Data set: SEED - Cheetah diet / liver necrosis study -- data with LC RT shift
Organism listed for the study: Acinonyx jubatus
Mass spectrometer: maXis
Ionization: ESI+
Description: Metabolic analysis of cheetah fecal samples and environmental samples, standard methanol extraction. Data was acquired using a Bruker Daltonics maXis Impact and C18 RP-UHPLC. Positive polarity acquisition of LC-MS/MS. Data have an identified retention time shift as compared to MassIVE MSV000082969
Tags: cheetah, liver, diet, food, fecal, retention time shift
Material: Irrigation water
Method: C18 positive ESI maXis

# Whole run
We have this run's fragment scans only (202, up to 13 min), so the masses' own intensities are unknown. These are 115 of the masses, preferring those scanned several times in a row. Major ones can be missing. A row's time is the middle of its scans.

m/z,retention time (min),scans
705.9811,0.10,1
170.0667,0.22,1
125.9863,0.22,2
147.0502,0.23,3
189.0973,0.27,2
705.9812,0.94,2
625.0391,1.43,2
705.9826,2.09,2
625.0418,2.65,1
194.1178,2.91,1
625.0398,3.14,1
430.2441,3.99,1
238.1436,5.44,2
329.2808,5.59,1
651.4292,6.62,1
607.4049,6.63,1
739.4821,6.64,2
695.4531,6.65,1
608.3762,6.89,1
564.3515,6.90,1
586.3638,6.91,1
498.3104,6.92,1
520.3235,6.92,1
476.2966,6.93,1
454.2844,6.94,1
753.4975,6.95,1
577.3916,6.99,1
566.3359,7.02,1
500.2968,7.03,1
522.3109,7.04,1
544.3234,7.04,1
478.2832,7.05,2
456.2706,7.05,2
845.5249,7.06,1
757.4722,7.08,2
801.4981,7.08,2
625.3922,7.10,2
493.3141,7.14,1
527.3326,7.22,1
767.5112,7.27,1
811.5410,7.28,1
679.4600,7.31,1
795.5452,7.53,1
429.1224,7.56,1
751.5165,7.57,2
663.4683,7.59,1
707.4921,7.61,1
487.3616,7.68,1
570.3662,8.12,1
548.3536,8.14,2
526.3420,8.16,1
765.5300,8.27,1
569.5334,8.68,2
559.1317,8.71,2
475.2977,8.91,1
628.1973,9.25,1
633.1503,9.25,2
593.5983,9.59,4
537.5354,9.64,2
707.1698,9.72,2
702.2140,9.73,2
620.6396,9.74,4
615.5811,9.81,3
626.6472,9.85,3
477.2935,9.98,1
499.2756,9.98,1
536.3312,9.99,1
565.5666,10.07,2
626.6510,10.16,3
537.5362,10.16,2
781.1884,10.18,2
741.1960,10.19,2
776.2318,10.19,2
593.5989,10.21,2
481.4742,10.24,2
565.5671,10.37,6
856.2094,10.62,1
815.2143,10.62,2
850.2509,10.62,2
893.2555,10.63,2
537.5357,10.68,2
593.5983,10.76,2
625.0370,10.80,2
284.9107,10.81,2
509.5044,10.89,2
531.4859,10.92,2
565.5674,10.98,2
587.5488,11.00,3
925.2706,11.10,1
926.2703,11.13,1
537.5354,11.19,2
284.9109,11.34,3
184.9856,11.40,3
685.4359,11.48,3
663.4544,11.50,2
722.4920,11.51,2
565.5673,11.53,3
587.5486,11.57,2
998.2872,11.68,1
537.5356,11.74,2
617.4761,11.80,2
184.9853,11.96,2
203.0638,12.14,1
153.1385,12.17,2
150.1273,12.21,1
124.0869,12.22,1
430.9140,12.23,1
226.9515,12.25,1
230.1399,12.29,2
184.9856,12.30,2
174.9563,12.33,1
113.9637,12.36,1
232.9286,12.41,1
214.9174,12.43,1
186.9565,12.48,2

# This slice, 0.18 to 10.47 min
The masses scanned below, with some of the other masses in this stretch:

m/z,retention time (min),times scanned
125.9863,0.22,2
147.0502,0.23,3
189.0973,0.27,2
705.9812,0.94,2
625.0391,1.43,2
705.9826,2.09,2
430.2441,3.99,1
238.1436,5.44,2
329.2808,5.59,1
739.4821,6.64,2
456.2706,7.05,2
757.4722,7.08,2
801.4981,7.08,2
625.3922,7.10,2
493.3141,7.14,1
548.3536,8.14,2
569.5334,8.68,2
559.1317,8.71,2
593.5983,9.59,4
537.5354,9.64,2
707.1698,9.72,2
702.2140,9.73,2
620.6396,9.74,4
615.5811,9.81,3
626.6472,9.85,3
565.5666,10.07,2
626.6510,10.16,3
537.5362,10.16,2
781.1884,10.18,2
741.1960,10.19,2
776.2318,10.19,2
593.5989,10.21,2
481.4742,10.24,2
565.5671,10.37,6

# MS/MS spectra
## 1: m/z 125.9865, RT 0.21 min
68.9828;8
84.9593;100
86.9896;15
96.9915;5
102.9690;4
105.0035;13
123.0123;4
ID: Reads as metal adduct ion. (p = 0.74)

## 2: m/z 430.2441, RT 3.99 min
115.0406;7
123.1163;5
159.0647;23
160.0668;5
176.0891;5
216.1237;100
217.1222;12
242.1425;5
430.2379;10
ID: Assigned ions: 217.1222 C14H17O2+, 216.1237 C10H18NO4+, 159.0647 C7H11O4+. [M+H]+ of C21H35NO8, probably COC(=O)CCC(=O)OCCN1C(C)(C)CC(OC(=O)CCC(=O)OC)CC1(C)C. (p = 0.78). Likely class: Carboxylic acids and derivatives.
Candidates for C21H35NO8 [M+H]+, with the chance of each:
COC(=O)CCC(=O)OCCN1C(C)(C)CC(OC(=O)CCC(=O)OC)CC1(C)C (78%)
something else (22%)

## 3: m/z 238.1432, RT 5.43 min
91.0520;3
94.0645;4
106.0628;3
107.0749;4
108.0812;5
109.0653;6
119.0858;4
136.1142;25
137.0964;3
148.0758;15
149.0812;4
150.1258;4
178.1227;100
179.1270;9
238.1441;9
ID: Assigned ions: 178.1227 C11H16NO+, 148.0758 C9H10NO+, 109.0653 C7H9O+. C13H20NO3+; most likely C13H19NO3 as [M+H]+. No structure assigned. (p = 0.88)

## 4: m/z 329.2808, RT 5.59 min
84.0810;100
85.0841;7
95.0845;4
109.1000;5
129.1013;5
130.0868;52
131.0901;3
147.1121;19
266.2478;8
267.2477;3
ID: Peaks explained: 130.0868 C6H12NO2+, 84.0810 C5H10N+. Tentatively Lauroyl Lysine, CCCCCCCCCCCC(=O)NCCCCC(N)C(=O)O or a related isomer (C18H36N2O3, [M+H]+). (p = 0.64) Likely class: Carboxylic acids and derivatives.

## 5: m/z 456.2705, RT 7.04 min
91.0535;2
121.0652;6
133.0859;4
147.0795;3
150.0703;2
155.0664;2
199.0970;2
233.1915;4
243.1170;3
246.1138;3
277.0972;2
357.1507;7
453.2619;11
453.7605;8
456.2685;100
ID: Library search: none. Formula: undetermined.

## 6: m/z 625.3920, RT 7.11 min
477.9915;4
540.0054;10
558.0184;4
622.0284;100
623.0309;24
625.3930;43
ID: Tentative composition C34H57O10+. The call may need more than this one scan. Much of the strong signal is not assigned to this ion.

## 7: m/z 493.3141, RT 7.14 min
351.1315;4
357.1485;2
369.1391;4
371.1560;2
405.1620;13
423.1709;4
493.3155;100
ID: Tentative composition C26H46NaO7+. This scan alone may not settle the call.

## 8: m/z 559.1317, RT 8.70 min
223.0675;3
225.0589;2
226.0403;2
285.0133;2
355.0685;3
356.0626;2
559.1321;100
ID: Reads as siloxane background ion. This scan alone may not settle the call. (p = 0.93)

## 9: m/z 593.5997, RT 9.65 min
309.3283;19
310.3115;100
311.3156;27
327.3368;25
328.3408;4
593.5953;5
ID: Likely CCCCCCCCCCCCCCCCCC(=O)NCCNC(=O)CCCCCCCCCCCCCCCCC or a close isomer (C38H76N2O2, [M+H]+). (p = 0.75) Likely class: Fatty Acyls.

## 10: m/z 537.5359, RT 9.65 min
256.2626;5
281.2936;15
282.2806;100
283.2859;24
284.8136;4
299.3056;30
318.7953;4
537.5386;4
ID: Fragments: 299.3056 C18H39N2O+, 256.2626 C16H34NO+. Ion formula C34H69N2O2+; adduct and structure open.

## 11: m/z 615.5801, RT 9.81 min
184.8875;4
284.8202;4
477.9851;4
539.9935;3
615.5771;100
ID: Reads as inorganic or metal-containing ion. (p = 0.65)

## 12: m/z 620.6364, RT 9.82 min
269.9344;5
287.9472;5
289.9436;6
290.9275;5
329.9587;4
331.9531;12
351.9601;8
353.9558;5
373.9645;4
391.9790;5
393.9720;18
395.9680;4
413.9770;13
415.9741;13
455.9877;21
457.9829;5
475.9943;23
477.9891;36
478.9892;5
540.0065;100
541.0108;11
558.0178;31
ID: Reads as inorganic or metal-containing ion. This scan alone may not settle the call. (p = 0.78)

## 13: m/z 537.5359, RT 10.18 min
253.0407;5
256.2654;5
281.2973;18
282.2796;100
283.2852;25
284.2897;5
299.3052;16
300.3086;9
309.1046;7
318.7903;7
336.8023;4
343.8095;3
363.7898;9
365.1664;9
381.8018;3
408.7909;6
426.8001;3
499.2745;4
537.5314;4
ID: Assigned ions: 299.3052 C18H39N2O+, 282.2796 C18H36NO+. Tentatively N-[2-(hexadecanoylamino)ethyl]hexadecanamide, CCCCCCCCCCCCCCCC(=O)NCCNC(=O)CCCCCCCCCCCCCCC or a related isomer (C34H68N2O2, [M+H]+). (p = 0.64)

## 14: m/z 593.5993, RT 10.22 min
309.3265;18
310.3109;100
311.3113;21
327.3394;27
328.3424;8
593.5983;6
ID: Tentative composition C38H77N2O2+. The call may need more than this one scan. (p = 0.67).
Candidates for C38H76N2O2 [M+H]+, with the chance of each:
CCCCCCCCCCCCCCCCCC(=O)NCCNC(=O)CCCCCCCCCCCCCCCCC (45%)
N-(2-aminoethyl)-N-octadecanoyloctadecanamide, CCCCCCCCCCCCCCCCCC(=O)N(CCN)C(=O)CCCCCCCCCCCCCCCCC (3%)
something else (52%)

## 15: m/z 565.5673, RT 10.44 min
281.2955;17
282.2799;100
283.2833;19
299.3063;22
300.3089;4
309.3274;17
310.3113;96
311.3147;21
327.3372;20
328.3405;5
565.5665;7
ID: Assigned ions: 310.3113 C20H40NO+, 282.2799 C18H36NO+. Likely N-[2-(hexadecanoylamino)ethyl]octadecanamide, CCCCCCCCCCCCCCCCCC(=O)NCCNC(=O)CCCCCCCCCCCCCCC or a close isomer (C36H72N2O2, [M+H]+). (p = 0.73)

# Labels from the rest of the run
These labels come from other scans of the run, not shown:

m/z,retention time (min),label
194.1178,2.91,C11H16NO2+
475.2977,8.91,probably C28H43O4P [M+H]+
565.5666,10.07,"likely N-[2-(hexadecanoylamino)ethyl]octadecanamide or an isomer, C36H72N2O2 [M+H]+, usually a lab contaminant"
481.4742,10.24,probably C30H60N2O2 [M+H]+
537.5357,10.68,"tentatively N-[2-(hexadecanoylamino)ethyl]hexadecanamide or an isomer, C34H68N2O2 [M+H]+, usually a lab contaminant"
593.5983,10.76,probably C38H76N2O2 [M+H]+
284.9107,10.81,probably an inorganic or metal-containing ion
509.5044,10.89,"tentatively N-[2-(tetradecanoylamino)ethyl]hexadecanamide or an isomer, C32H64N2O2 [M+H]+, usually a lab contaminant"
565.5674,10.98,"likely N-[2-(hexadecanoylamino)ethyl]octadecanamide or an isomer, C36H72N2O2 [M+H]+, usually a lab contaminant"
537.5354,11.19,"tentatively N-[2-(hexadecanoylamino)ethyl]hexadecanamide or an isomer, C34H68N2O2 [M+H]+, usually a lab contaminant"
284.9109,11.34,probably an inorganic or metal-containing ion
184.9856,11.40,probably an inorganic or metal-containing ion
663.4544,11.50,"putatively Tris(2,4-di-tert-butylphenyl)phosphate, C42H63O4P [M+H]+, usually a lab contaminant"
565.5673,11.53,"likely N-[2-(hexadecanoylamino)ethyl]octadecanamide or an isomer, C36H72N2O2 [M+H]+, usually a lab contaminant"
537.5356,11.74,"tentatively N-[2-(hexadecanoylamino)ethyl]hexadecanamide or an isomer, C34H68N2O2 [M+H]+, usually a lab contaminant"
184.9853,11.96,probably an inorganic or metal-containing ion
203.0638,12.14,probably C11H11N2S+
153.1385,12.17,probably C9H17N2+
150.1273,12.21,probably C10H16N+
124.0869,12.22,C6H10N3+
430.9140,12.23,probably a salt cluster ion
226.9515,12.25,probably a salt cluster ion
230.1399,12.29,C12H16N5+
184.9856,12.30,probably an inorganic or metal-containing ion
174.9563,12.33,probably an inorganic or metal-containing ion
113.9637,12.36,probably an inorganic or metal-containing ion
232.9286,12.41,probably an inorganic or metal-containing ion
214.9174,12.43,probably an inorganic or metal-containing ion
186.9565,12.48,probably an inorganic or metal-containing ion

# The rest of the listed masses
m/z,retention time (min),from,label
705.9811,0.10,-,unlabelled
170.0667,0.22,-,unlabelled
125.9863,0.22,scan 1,probably a metal adduct ion
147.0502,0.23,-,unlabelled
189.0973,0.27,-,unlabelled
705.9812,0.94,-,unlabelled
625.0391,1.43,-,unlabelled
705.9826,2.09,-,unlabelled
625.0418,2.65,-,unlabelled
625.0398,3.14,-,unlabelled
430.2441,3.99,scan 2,"likely COC(=O)CCC(=O)OCCN1C(C)(C)CC(OC(=O)CCC(=O)OC)CC1(C)C, C21H35NO8 [M+H]+, usually a lab contaminant"
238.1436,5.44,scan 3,probably C13H19NO3 [M+H]+
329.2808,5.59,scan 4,"tentatively Lauroyl Lysine or an isomer, C18H36N2O3 [M+H]+"
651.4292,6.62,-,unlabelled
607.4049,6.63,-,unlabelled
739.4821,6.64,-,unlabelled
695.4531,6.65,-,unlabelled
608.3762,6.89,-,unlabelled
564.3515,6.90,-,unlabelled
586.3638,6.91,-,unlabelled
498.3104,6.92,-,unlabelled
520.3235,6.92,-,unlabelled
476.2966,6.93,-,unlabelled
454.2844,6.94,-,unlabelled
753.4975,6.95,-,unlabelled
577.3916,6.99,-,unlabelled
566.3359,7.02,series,"probably a PEG-type polymer or detergent, one of a series with steps of C2H4O"
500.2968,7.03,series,"probably a PEG-type polymer or detergent, one of a series with steps of C2H4O"
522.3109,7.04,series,"probably a PEG-type polymer or detergent, one of a series with steps of C2H4O"
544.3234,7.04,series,"probably a PEG-type polymer or detergent, one of a series with steps of C2H4O"
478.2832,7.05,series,"probably a PEG-type polymer or detergent, one of a series with steps of C2H4O"
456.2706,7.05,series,"probably a PEG-type polymer or detergent, one of a series with steps of C2H4O"
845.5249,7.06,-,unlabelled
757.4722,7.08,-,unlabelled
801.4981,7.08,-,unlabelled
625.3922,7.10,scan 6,tentatively C34H57O10+ (the spectrum may be mixed)
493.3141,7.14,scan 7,tentatively C26H46NaO7+
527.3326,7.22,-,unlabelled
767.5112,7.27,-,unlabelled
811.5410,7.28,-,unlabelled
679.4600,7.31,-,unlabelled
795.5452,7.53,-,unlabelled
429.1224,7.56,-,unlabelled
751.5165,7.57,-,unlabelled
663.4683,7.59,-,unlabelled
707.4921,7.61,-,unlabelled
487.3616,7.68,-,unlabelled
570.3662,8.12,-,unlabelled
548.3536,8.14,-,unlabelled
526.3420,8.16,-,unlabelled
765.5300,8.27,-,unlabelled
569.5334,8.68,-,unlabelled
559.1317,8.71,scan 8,probably a siloxane background ion
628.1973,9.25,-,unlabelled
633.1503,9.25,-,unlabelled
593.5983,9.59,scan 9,"likely CCCCCCCCCCCCCCCCCC(=O)NCCNC(=O)CCCCCCCCCCCCCCCCC or an isomer, C38H76N2O2 [M+H]+, usually a lab contaminant"
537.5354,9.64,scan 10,probably C34H69N2O2+
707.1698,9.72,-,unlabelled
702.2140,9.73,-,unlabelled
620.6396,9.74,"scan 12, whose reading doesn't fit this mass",unlabelled
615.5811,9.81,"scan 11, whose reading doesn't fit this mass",unlabelled
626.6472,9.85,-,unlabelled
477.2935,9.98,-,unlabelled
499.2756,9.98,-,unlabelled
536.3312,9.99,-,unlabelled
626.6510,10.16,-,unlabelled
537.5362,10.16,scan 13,"tentatively N-[2-(hexadecanoylamino)ethyl]hexadecanamide or an isomer, C34H68N2O2 [M+H]+, usually a lab contaminant"
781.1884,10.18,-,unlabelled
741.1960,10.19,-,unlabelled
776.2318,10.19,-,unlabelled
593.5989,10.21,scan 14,tentatively C38H77N2O2+
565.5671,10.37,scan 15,"likely N-[2-(hexadecanoylamino)ethyl]octadecanamide or an isomer, C36H72N2O2 [M+H]+, usually a lab contaminant"
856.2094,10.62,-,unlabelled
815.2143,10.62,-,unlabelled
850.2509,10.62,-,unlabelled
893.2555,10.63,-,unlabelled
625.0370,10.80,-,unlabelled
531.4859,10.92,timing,"probably [M+Na]+ of the molecule that gives 509.5044 (C32H64N2O2), usually a lab contaminant"
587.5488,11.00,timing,"probably [M+Na]+ of the molecule that gives 565.5674 (likely N-[2-(hexadecanoylamino)ethyl]octadecanamide or an isomer), usually a lab contaminant"
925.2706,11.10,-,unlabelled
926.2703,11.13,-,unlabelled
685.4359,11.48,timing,"probably [M+Na]+ of the molecule that gives 663.4544 (putatively Tris(2,4-di-tert-butylphenyl)phosphate), usually a lab contaminant"
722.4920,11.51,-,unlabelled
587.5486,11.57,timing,"probably [M+Na]+ of the molecule that gives 565.5673 (likely N-[2-(hexadecanoylamino)ethyl]octadecanamide or an isomer), usually a lab contaminant"
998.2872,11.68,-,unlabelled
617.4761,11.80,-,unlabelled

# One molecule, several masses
- At 10.89 min, 2 masses probably come from one molecule, tentatively N-[2-(tetradecanoylamino)ethyl]hexadecanamide or an isomer (C32H64N2O2), usually a lab contaminant: 509.5044 [M+H]+ and 531.4859 [M+Na]+.
- At 10.98 min, 2 masses probably come from one molecule, likely N-[2-(hexadecanoylamino)ethyl]octadecanamide or an isomer (C36H72N2O2), usually a lab contaminant: 565.5674 [M+H]+ and 587.5488 [M+Na]+.
- At 11.50 min, 2 masses probably come from one molecule, putatively Tris(2,4-di-tert-butylphenyl)phosphate (C42H63O4P), usually a lab contaminant: 663.4544 [M+H]+ and 685.4359 [M+Na]+.
- At 11.53 min, 2 masses probably come from one molecule, likely N-[2-(hexadecanoylamino)ethyl]octadecanamide or an isomer (C36H72N2O2), usually a lab contaminant: 565.5673 [M+H]+ and 587.5486 [M+Na]+.